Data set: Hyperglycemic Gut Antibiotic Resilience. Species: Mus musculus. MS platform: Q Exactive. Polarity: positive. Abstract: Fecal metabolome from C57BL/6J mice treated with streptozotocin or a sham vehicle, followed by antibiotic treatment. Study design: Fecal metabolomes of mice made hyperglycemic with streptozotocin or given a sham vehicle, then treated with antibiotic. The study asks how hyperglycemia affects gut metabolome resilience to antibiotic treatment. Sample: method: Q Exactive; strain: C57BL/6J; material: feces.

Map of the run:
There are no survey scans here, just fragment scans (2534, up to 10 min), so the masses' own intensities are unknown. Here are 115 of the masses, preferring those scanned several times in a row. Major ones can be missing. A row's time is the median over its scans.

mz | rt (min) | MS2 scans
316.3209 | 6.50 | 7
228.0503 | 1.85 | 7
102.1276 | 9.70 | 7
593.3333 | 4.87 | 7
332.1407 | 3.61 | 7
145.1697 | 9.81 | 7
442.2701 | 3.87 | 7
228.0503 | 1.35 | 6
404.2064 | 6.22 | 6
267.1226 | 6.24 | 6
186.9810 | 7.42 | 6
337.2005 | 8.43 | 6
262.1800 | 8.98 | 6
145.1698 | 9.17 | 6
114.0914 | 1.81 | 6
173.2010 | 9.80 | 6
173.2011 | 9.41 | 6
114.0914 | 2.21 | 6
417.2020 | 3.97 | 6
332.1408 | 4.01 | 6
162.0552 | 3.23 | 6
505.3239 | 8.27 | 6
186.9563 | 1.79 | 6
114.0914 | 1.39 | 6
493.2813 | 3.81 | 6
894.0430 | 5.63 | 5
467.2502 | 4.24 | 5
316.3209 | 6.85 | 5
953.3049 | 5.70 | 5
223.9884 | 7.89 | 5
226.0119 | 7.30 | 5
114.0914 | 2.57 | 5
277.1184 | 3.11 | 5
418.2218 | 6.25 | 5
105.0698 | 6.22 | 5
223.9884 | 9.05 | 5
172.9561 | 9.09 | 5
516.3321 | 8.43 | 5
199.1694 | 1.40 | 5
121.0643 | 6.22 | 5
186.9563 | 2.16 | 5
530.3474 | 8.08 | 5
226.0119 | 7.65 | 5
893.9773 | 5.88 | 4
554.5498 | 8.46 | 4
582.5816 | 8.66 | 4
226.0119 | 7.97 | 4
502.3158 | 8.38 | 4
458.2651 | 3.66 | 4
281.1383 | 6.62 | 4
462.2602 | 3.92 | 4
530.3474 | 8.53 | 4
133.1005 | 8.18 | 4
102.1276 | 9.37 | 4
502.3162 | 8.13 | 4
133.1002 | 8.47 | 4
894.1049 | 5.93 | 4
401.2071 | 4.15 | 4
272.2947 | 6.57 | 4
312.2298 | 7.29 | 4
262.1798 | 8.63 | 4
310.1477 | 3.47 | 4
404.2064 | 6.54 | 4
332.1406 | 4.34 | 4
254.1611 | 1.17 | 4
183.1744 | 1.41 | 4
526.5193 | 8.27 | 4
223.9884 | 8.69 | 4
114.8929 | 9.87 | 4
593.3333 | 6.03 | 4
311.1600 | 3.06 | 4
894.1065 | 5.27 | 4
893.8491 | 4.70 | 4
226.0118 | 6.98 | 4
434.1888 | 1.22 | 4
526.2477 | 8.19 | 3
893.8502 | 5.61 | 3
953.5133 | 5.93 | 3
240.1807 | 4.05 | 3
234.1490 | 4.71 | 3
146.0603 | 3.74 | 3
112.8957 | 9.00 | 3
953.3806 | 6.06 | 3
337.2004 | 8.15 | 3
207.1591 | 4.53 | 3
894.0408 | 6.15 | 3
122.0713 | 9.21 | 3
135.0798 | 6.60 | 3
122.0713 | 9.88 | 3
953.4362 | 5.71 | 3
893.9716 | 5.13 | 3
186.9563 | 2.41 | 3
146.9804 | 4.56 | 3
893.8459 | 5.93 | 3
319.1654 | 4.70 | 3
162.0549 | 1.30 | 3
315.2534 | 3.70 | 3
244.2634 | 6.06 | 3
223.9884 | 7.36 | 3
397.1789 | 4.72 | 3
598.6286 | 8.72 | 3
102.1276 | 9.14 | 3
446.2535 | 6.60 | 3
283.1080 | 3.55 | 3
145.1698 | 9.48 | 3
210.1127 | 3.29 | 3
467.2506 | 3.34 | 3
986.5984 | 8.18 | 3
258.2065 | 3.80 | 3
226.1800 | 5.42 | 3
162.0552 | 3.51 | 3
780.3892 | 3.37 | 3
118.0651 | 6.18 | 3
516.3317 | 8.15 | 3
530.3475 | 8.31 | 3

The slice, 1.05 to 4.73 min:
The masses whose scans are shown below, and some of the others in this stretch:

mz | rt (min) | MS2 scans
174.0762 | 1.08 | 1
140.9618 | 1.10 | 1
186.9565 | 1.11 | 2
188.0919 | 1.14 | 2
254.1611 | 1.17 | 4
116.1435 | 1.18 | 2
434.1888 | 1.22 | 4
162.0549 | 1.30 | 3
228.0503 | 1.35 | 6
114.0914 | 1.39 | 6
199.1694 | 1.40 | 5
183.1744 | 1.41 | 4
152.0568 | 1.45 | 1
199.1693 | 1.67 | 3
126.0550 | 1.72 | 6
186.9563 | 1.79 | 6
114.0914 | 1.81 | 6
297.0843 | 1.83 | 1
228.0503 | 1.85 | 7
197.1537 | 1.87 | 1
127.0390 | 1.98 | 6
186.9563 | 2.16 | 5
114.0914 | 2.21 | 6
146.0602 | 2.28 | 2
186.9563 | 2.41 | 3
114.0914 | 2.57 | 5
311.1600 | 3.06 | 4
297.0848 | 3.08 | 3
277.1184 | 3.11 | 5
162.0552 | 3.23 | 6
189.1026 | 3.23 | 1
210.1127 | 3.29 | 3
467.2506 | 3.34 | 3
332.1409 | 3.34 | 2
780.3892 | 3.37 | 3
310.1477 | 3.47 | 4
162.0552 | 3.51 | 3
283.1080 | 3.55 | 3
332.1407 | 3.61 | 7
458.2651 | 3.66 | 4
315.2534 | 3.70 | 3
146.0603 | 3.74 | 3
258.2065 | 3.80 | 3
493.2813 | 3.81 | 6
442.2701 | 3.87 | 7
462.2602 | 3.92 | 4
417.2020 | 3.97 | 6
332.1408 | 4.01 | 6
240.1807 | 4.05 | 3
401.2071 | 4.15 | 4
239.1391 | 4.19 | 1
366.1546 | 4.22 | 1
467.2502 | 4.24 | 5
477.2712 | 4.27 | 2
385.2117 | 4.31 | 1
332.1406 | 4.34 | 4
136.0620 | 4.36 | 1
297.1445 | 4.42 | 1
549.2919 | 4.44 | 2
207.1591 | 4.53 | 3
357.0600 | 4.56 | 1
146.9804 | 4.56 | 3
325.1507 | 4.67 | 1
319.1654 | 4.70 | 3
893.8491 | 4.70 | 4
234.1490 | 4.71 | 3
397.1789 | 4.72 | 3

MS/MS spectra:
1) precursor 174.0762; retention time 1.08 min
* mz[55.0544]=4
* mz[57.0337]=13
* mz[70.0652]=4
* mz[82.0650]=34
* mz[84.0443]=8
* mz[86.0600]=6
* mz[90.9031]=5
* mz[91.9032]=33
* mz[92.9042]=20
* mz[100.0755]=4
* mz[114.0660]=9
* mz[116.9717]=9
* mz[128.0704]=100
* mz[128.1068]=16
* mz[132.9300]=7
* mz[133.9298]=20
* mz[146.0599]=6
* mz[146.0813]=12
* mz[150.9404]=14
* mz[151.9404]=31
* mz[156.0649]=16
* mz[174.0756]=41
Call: Ion C7H12NO4+, likely [M+H]+ of C7H11NO4; structure open. Likely class: Carboxylic acids and derivatives.
Structure candidates for C7H11NO4 [M+H]+, most likely first:
  10% ACPD, NC1(C(=O)O)CCC(C(=O)O)C1
  90% something else
Annotated peaks:
  174.0756: C7H12NO4+ (precursor)
  156.0649: C7H10NO3+ (H2O lost)
  146.0813: C6H12NO3+ (CO lost)
  128.0704: C6H10NO2+ (CH2O2 lost)
  100.0755: C5H10NO+ (C2H2O3 lost)
  86.0600: C4H8NO+ (C3H4O3 lost)
  84.0443: C4H6NO+ (C3H6O3 lost)
  82.0650: C5H8N+ (C2H4O4 lost)
  70.0652: C4H8N+ (C3H4O4 lost)
  57.0337: C3H5O+ (C4H7NO3 lost)
  55.0544: C4H7+ (C3H5NO4 lost)

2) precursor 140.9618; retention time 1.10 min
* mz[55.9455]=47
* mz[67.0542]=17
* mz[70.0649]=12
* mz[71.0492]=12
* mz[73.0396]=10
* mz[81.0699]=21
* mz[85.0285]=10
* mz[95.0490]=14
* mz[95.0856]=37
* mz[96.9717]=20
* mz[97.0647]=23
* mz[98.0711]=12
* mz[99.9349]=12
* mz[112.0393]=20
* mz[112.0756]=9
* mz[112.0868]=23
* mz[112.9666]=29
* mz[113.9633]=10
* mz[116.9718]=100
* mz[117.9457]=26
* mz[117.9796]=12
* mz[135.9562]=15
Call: Losses from the precursor: CO to 112.9666, CO2 to 96.9717.

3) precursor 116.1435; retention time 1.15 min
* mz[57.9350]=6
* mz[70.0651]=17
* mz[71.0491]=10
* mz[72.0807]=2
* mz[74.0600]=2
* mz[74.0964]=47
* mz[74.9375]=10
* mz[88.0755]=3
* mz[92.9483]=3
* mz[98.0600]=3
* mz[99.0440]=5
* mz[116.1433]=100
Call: Ion C7H18N+, likely [M+H]+ of C7H17N; structure open.

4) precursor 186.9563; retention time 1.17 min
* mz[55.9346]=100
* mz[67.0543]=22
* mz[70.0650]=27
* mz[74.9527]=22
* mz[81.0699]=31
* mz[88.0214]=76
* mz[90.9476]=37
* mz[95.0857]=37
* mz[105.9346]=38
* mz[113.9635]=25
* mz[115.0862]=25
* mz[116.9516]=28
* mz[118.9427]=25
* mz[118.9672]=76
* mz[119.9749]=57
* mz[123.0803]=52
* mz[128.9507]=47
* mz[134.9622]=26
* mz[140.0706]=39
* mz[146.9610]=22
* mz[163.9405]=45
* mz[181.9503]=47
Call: Likely inorganic or metal-containing ion.

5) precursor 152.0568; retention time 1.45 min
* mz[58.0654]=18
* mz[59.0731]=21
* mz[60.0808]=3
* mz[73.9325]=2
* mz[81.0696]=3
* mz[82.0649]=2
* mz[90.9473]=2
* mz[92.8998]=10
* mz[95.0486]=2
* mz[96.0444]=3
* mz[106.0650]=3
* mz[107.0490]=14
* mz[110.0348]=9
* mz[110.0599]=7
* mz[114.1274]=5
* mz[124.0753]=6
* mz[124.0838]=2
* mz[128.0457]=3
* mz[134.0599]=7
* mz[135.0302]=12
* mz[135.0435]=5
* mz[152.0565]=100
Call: Composition C5H6N5O+; not identified further.

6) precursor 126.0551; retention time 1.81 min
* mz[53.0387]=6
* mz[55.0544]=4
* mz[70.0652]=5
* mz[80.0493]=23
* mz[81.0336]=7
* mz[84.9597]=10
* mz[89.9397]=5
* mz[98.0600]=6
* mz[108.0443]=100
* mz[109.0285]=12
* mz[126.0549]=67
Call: Composition C6H8NO2+; not identified further. Possibly formed in the source.
Annotated peaks:
  126.0549: C6H8NO2+ (precursor)
  109.0285: C6H5O2+ (NH3 lost)
  108.0443: C6H6NO+ (H2O lost)
  98.0600: C5H8NO+ (CO lost)
  81.0336: C5H5O+ (CH3NO lost)
  80.0493: C5H6N+ (CH2O2 lost)
  70.0652: C4H8N+ (C2O2 lost)
  55.0544: C4H7+ (C2HNO2 lost)
  53.0387: C4H5+ (C2H3NO2 lost)

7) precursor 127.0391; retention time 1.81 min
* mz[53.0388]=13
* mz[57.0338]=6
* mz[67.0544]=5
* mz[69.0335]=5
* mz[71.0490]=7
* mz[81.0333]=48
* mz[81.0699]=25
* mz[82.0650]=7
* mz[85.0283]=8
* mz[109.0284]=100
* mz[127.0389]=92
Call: Composition C6H7O3+; not identified further.
Annotated peaks:
  127.0389: C6H7O3+ (precursor)
  109.0284: C6H5O2+ (H2O lost)
  85.0283: C4H5O2+ (C2H2O lost)
  81.0333: C5H5O+ (CH2O2 lost)
  71.0490: C4H7O+ (C2O2 lost)
  69.0335: C4H5O+ (C2H2O2 lost)
  57.0338: C3H5O+ (C3H2O2 lost)
  53.0388: C4H5+ (C2H2O3 lost)

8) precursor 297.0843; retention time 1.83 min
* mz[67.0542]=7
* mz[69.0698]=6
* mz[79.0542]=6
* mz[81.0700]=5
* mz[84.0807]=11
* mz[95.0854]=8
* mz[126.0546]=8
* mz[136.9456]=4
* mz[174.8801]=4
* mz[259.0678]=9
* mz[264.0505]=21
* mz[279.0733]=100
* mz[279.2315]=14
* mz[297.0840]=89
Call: Flunixin, Cc1c(Nc2ncccc2C(=O)O)cccc1C(F)(F)F or a close isomer (C14H11F3N2O2, [M+H]+).
Structure candidates for C14H11F3N2O2 [M+H]+, most likely first:
  41% Flunixin, Cc1c(Nc2ncccc2C(=O)O)cccc1C(F)(F)F
  4% Cc1ccc(C(F)(F)F)cc1Nc1ncccc1C(=O)O
  55% something else
Annotated peaks:
  297.0840: C14H12F3N2O2+ (precursor)
  279.0733: C14H10F3N2O+ (H2O lost)
  264.0505: C13H7F3N2O+•
  126.0546: C6H8NO2+ (C8H4F3N lost)
  95.0854: C7H11+
  84.0807: C5H10N+
  81.0700: C6H9+
  79.0542: C6H7+
  69.0698: C5H9+
  67.0542: C5H7+

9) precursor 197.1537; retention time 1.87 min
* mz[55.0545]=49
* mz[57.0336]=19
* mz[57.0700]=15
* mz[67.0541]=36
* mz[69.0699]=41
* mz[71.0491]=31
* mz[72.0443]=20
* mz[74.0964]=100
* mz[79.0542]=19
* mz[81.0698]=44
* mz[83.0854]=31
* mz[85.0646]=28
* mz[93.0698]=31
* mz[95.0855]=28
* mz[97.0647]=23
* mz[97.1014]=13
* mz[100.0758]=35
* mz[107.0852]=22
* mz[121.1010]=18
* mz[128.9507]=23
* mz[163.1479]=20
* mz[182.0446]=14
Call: Composition C12H21O2+; not identified further.
Annotated peaks:
  121.1010: C9H13+ (C3H8O2 lost)
  107.0852: C8H11+ (C4H10O2 lost)
  97.1014: C7H13+ (C5H8O2 lost)
  97.0647: C6H9O+ (C6H12O lost)
  95.0855: C7H11+ (C5H10O2 lost)
  93.0698: C7H9+ (C5H12O2 lost)
  85.0646: C5H9O+ (C7H12O lost)
  83.0854: C6H11+ (C6H10O2 lost)
  81.0698: C6H9+ (C6H12O2 lost)
  79.0542: C6H7+ (C6H14O2 lost)
  71.0491: C4H7O+ (C8H14O lost)
  69.0699: C5H9+ (C7H12O2 lost)
  67.0541: C5H7+ (C7H14O2 lost)
  57.0700: C4H9+ (C8H12O2 lost)
  57.0336: C3H5O+ (C9H16O lost)
  55.0545: C4H7+ (C8H14O2 lost)

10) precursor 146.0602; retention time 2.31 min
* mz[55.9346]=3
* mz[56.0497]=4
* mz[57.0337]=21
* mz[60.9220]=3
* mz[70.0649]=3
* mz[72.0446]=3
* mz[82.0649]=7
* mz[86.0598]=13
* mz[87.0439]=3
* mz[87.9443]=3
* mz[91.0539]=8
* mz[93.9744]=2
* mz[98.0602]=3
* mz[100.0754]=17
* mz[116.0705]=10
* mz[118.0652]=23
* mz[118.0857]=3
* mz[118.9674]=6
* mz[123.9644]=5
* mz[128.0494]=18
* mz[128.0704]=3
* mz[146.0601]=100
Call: Composition C9H8NO+; not identified further.

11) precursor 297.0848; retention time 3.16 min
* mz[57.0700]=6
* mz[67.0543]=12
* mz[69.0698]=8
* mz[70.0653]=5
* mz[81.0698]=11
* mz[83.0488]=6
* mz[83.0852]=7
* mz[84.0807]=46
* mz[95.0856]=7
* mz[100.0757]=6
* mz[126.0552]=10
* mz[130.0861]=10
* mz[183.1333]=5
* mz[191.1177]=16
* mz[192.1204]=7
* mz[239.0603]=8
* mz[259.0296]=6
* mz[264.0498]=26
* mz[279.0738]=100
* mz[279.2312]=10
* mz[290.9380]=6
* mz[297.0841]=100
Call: Likely Flunixin, Cc1c(Nc2ncccc2C(=O)O)cccc1C(F)(F)F or a close isomer (C14H11F3N2O2, [M+H]+). Likely class: Benzene and substituted derivatives. This scan alone may not settle the call.
Structure candidates for C14H11F3N2O2 [M+H]+, most likely first:
  45% Flunixin, Cc1c(Nc2ncccc2C(=O)O)cccc1C(F)(F)F
  55% something else
Annotated peaks:
  297.0841: C14H12F3N2O2+ (precursor)
  279.0738: C14H10F3N2O+ (H2O lost)
  264.0498: C13H7F3N2O+•
  126.0552: C6H8NO2+ (C8H4F3N lost)
  100.0757: C5H10NO+ (C9H2F3NO lost)
  95.0856: C7H11+
  84.0807: C5H10N+
  83.0852: C6H11+
  83.0488: C5H7O+
  81.0698: C6H9+
  70.0653: C4H8N+
  69.0698: C5H9+
  67.0543: C5H7+
  57.0700: C4H9+

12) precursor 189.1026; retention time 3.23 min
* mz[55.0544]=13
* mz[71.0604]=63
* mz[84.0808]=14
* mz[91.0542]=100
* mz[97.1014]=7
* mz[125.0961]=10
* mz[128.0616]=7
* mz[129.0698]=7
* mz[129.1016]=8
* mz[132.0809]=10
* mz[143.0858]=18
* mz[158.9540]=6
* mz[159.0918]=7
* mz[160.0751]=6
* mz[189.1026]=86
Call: Composition C11H13N2O+; not identified further. This scan alone may not settle the call.
Annotated peaks:
  189.1026: C11H13N2O+ (precursor)
  160.0751: C10H10NO+ (CH3N lost)
  159.0918: C10H11N2+ (CH2O lost)
  132.0809: C9H10N+ (C2H3NO lost)
  129.0698: C10H9+ (CH4N2O lost)
  91.0542: C7H7+ (C4H6N2O lost)
  84.0808: C5H10N+ (C6H3NO lost)
  71.0604: C3H7N2+ (C8H6O lost)
  55.0544: C4H7+ (C7H6N2O lost)

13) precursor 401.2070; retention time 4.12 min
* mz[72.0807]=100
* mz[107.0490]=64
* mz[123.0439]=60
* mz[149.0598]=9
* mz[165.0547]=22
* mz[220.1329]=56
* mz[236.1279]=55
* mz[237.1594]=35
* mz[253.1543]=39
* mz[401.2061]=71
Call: Ion C22H29N2O5+, likely [M+H]+ of C22H28N2O5; structure open. Likely class: Phenols.
Structure candidates for C22H28N2O5 [M+H]+, most likely first:
  21% O=C(CCc1ccc(O)cc1)NCCCCNC(=O)CCc1ccc(O)c(O)c1 (in silico)
  79% something else
Annotated peaks:
  401.2061: C22H29N2O5+ (precursor)
  253.1543: C13H21N2O3+ (C9H8O2 lost)
  237.1594: C13H21N2O2+ (C9H8O3 lost)
  236.1279: C13H18NO3+ (C9H11NO2 lost)
  220.1329: C13H18NO2+ (C9H11NO3 lost)
  165.0547: C9H9O3+
  149.0598: C9H9O2+
  123.0439: C7H7O2+
  107.0490: C7H7O+
  72.0807: C4H10N+

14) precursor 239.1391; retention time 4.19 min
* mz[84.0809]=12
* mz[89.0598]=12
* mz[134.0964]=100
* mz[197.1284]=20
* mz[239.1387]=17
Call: Ion formula probably C12H19N2O3+. Likely class: Carboxylic acids and derivatives.
Structure candidates for C12H18N2O3 [M+H]+, most likely first:
  17% CC(=O)NC(CCCCn1cccc1)C(=O)O (in silico)
  83% something else
Annotated peaks:
  239.1387: C12H19N2O3+ (precursor)
  197.1284: C10H17N2O2+ (C2H2O lost)
  134.0964: C9H12N+ (C3H7NO3 lost)
  84.0809: C5H10N+ (C7H9NO3 lost)

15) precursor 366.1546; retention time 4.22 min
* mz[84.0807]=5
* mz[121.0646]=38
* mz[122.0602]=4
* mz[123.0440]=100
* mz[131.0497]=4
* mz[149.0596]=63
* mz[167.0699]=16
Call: Ion C18H24NO7+, likely [M+NH4]+ of C18H20O7; structure open.
Annotated peaks:
  167.0699: C9H11O3+ (C9H13NO4 lost)
  149.0596: C9H9O2+
  131.0497: C9H7O+
  123.0440: C7H7O2+
  121.0646: C8H9O+

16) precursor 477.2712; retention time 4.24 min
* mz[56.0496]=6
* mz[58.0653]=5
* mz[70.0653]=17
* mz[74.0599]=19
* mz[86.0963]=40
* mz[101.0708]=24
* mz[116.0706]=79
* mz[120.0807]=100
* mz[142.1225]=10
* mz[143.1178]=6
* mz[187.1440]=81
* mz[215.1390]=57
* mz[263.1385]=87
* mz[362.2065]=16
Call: Ion C24H37N4O6+, likely [M+H]+ of C24H36N4O6; structure open. Likely class: Polypeptides.
Structure candidates for C24H36N4O6 [M+H]+, most likely first:
  19% CCC(C)C(NC(=O)C(N)C(C)O)C(=O)NC(Cc1ccccc1)C(=O)N1CCCC1C(=O)O (in silico)
  3% CC(C)CC(NC(=O)C(N)C(C)O)C(=O)NC(Cc1ccccc1)C(=O)N1CCCC1C(=O)O (in silico)
  78% something else
Annotated peaks:
  362.2065: C19H28N3O4+ (C5H9NO2 lost)
  263.1385: C14H19N2O3+
  215.1390: C10H19N2O3+
  187.1440: C9H19N2O2+
  143.1178: C7H15N2O+
  142.1225: C8H16NO+
  120.0807: C8H10N+
  116.0706: C5H10NO2+
  101.0708: C4H9N2O+
  86.0963: C5H12N+
  74.0599: C3H8NO+
  70.0653: C4H8N+
  58.0653: C3H8N+
  56.0496: C3H6N+

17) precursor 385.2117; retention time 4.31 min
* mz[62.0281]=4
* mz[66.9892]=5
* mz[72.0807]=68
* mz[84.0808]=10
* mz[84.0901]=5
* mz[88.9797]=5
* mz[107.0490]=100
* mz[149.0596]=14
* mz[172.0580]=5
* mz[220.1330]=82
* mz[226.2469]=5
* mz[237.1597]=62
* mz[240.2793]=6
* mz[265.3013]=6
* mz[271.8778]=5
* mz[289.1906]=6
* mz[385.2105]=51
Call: Composition C22H29N2O4+; not identified further.
Annotated peaks:
  385.2105: C22H29N2O4+ (precursor)
  289.1906: C17H25N2O2+ (C5H4O2 lost)
  237.1597: C13H21N2O2+ (C9H8O2 lost)
  220.1330: C13H18NO2+ (C9H11NO2 lost)
  149.0596: C9H9O2+
  107.0490: C7H7O+
  84.0808: C5H10N+
  72.0807: C4H10N+

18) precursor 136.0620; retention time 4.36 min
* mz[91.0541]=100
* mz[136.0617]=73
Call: Composition C5H6N5+; not identified further. Much of the strong signal is not assigned to this ion.

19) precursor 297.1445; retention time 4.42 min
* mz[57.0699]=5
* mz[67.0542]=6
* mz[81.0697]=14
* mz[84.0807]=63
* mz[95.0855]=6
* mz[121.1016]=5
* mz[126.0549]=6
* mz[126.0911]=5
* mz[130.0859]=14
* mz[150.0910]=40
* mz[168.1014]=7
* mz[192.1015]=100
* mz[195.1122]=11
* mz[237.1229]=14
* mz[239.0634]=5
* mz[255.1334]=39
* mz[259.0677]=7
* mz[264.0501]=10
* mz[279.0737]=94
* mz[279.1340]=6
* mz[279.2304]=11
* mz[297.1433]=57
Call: Ion C14H21N2O5+, likely [M+H]+ of C14H20N2O5; structure open. Likely class: Carboxylic acids and derivatives.
Structure candidates for C14H20N2O5 [M+H]+, most likely first:
  15% CC(=O)NC(CCCCNCC(=O)c1ccco1)C(=O)O (in silico)
  85% something else
Annotated peaks:
  297.1433: C14H21N2O5+ (precursor)
  279.1340: C14H19N2O4+ (H2O lost)
  255.1334: C12H19N2O4+ (C2H2O lost)
  237.1229: C12H17N2O3+ (C2H4O2 lost)
  195.1122: C10H15N2O2+ (C4H6O3 lost)
  192.1015: C11H14NO2+ (C3H7NO3 lost)
  168.1014: C9H14NO2+ (C5H7NO3 lost)
  150.0910: C9H12NO+ (C5H9NO4 lost)
  130.0859: C6H12NO2+ (C8H9NO3 lost)
  126.0911: C7H12NO+ (C7H9NO4 lost)
  126.0549: C6H8NO2+ (C8H13NO3 lost)
  121.1016: C9H13+ (C5H8N2O5 lost)
  95.0855: C7H11+
  84.0807: C5H10N+
  81.0697: C6H9+
  67.0542: C5H7+
  57.0699: C4H9+

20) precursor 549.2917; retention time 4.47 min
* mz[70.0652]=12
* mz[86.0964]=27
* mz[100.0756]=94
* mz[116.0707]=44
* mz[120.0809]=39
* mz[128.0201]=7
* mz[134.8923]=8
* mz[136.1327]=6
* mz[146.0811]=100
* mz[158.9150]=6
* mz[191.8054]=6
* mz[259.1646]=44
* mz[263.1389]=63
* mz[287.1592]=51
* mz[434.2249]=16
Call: Ion C27H41N4O8+, likely [M+H]+ of C27H40N4O8; structure open. Likely class: Carboxylic acids and derivatives.
Annotated peaks:
  287.1592: C13H23N2O5+
  263.1389: C14H19N2O3+
  259.1646: C12H23N2O4+
  146.0811: C6H12NO3+
  120.0809: C8H10N+
  116.0707: C5H10NO2+
  100.0756: C5H10NO+
  86.0964: C5H12N+
  70.0652: C4H8N+

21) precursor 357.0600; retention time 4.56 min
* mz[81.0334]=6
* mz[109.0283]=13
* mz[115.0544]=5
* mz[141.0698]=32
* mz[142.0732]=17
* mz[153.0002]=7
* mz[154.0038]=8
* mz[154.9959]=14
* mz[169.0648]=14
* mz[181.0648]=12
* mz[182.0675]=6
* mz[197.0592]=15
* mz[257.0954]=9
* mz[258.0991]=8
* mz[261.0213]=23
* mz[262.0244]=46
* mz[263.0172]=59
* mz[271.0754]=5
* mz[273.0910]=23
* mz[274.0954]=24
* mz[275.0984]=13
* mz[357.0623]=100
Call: Reads as calcium adduct ion (CaC13H16N3O5Na+).

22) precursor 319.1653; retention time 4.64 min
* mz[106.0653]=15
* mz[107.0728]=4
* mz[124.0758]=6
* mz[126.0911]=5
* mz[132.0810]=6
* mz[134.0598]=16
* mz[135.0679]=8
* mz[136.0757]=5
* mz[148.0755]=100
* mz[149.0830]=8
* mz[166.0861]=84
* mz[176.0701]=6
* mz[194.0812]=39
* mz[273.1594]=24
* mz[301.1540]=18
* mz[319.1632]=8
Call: Ion C17H23N2O4+, likely [M+H]+ of C17H22N2O4; structure open.
Annotated peaks:
  319.1632: C17H23N2O4+ (precursor)
  301.1540: C17H21N2O3+ (H2O lost)
  273.1594: C16H21N2O2+ (CH2O2 lost)
  194.0812: C10H12NO3+ (C7H11NO lost)
  176.0701: C10H10NO2+ (C7H13NO2 lost)
  166.0861: C9H12NO2+ (C8H11NO2 lost)
  148.0755: C9H10NO+ (C8H13NO3 lost)
  136.0757: C8H10NO+ (C9H13NO3 lost)
  134.0598: C8H8NO+ (C9H15NO3 lost)
  132.0810: C9H10N+ (C8H13NO4 lost)
  126.0911: C7H12NO+ (C10H11NO3 lost)
  124.0758: C7H10NO+ (C10H13NO3 lost)
  106.0653: C7H8N+

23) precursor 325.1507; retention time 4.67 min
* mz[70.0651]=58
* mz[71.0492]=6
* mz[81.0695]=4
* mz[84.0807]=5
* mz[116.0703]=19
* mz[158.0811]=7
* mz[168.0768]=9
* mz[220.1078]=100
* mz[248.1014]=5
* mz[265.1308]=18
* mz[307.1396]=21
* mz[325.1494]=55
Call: Ion C14H21N4O5+, likely [M+H]+ of C14H20N4O5; structure open. Likely class: Carboxylic acids and derivatives.
Annotated peaks:
  325.1494: C14H21N4O5+ (precursor)
  307.1396: C14H19N4O4+ (H2O lost)
  220.1078: C11H14N3O2+ (C3H7NO3 lost)
  168.0768: C7H10N3O2+ (C7H11NO3 lost)
  158.0811: C7H12NO3+ (C7H9N3O2 lost)
  116.0703: C5H10NO2+
  84.0807: C5H10N+
  81.0695: C6H9+
  71.0492: C4H7O+
  70.0651: C4H8N+

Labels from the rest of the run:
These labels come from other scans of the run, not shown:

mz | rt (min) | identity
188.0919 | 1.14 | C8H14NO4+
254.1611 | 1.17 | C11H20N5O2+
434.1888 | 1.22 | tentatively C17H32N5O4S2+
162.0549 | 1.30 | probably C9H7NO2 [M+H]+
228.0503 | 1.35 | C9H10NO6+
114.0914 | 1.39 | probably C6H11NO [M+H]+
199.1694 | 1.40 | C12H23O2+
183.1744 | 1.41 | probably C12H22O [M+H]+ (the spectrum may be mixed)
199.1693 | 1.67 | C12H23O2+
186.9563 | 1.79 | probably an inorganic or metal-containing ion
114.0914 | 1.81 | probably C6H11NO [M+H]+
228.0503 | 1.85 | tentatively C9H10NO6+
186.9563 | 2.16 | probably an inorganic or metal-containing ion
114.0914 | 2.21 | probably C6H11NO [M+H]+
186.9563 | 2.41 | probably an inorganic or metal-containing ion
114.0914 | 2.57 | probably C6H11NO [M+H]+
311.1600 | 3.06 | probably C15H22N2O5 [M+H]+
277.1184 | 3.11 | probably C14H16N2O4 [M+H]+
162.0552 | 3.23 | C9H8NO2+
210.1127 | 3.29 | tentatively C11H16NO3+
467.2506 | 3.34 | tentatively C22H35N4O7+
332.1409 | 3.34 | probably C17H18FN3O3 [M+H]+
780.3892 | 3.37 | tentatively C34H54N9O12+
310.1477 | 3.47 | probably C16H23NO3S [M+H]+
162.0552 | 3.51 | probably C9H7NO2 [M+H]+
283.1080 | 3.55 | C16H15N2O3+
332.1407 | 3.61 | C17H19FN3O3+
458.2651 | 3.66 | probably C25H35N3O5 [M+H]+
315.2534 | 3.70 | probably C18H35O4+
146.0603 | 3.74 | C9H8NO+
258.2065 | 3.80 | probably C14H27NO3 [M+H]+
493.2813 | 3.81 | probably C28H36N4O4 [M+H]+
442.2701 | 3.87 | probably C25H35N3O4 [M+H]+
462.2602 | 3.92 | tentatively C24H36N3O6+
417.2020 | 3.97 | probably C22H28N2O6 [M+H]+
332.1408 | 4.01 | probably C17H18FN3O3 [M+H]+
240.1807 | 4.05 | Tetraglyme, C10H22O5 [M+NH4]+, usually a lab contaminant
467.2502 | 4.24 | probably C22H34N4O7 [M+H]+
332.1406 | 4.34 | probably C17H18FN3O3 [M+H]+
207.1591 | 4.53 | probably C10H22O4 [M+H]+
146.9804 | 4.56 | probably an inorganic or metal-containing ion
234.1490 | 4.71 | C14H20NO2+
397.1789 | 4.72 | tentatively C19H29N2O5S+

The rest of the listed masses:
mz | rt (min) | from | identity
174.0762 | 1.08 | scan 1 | probably C7H11NO4 [M+H]+
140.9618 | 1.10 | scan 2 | unknown
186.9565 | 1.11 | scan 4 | probably an inorganic or metal-containing ion
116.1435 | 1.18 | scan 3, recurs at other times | probably C7H17N [M+H]+ (perhaps background, or a peak's tail)
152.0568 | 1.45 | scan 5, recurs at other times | probably C5H6N5O+ (perhaps background, or a peak's tail)
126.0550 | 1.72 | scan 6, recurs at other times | C6H8NO2+ (perhaps background, or a peak's tail)
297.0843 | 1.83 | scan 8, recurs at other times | Flunixin or an isomer, C14H11F3N2O2 [M+H]+ (perhaps background, or a peak's tail)
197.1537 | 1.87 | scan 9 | C12H21O2+
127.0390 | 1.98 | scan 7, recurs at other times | C6H7O3+ (perhaps background, or a peak's tail)
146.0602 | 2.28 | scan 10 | probably C9H8NO+
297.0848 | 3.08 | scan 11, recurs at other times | likely Flunixin or an isomer, C14H11F3N2O2 [M+H]+ (perhaps background, or a peak's tail)
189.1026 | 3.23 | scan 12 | probably C11H13N2O+
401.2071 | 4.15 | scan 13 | probably C22H28N2O5 [M+H]+
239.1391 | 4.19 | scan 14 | tentatively C12H19N2O3+
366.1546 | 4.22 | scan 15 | probably C18H20O7 [M+NH4]+
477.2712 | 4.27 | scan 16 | probably C24H36N4O6 [M+H]+
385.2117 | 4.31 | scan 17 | C22H29N2O4+
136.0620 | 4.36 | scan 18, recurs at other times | probably C5H6N5+ (the spectrum may be mixed) (perhaps background, or a peak's tail)
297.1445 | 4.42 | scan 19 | probably C14H20N2O5 [M+H]+
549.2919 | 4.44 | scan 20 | probably C27H40N4O8 [M+H]+
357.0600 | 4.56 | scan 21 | probably a calcium adduct ion
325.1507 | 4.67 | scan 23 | probably C14H20N4O5 [M+H]+
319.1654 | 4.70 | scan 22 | probably C17H22N2O4 [M+H]+
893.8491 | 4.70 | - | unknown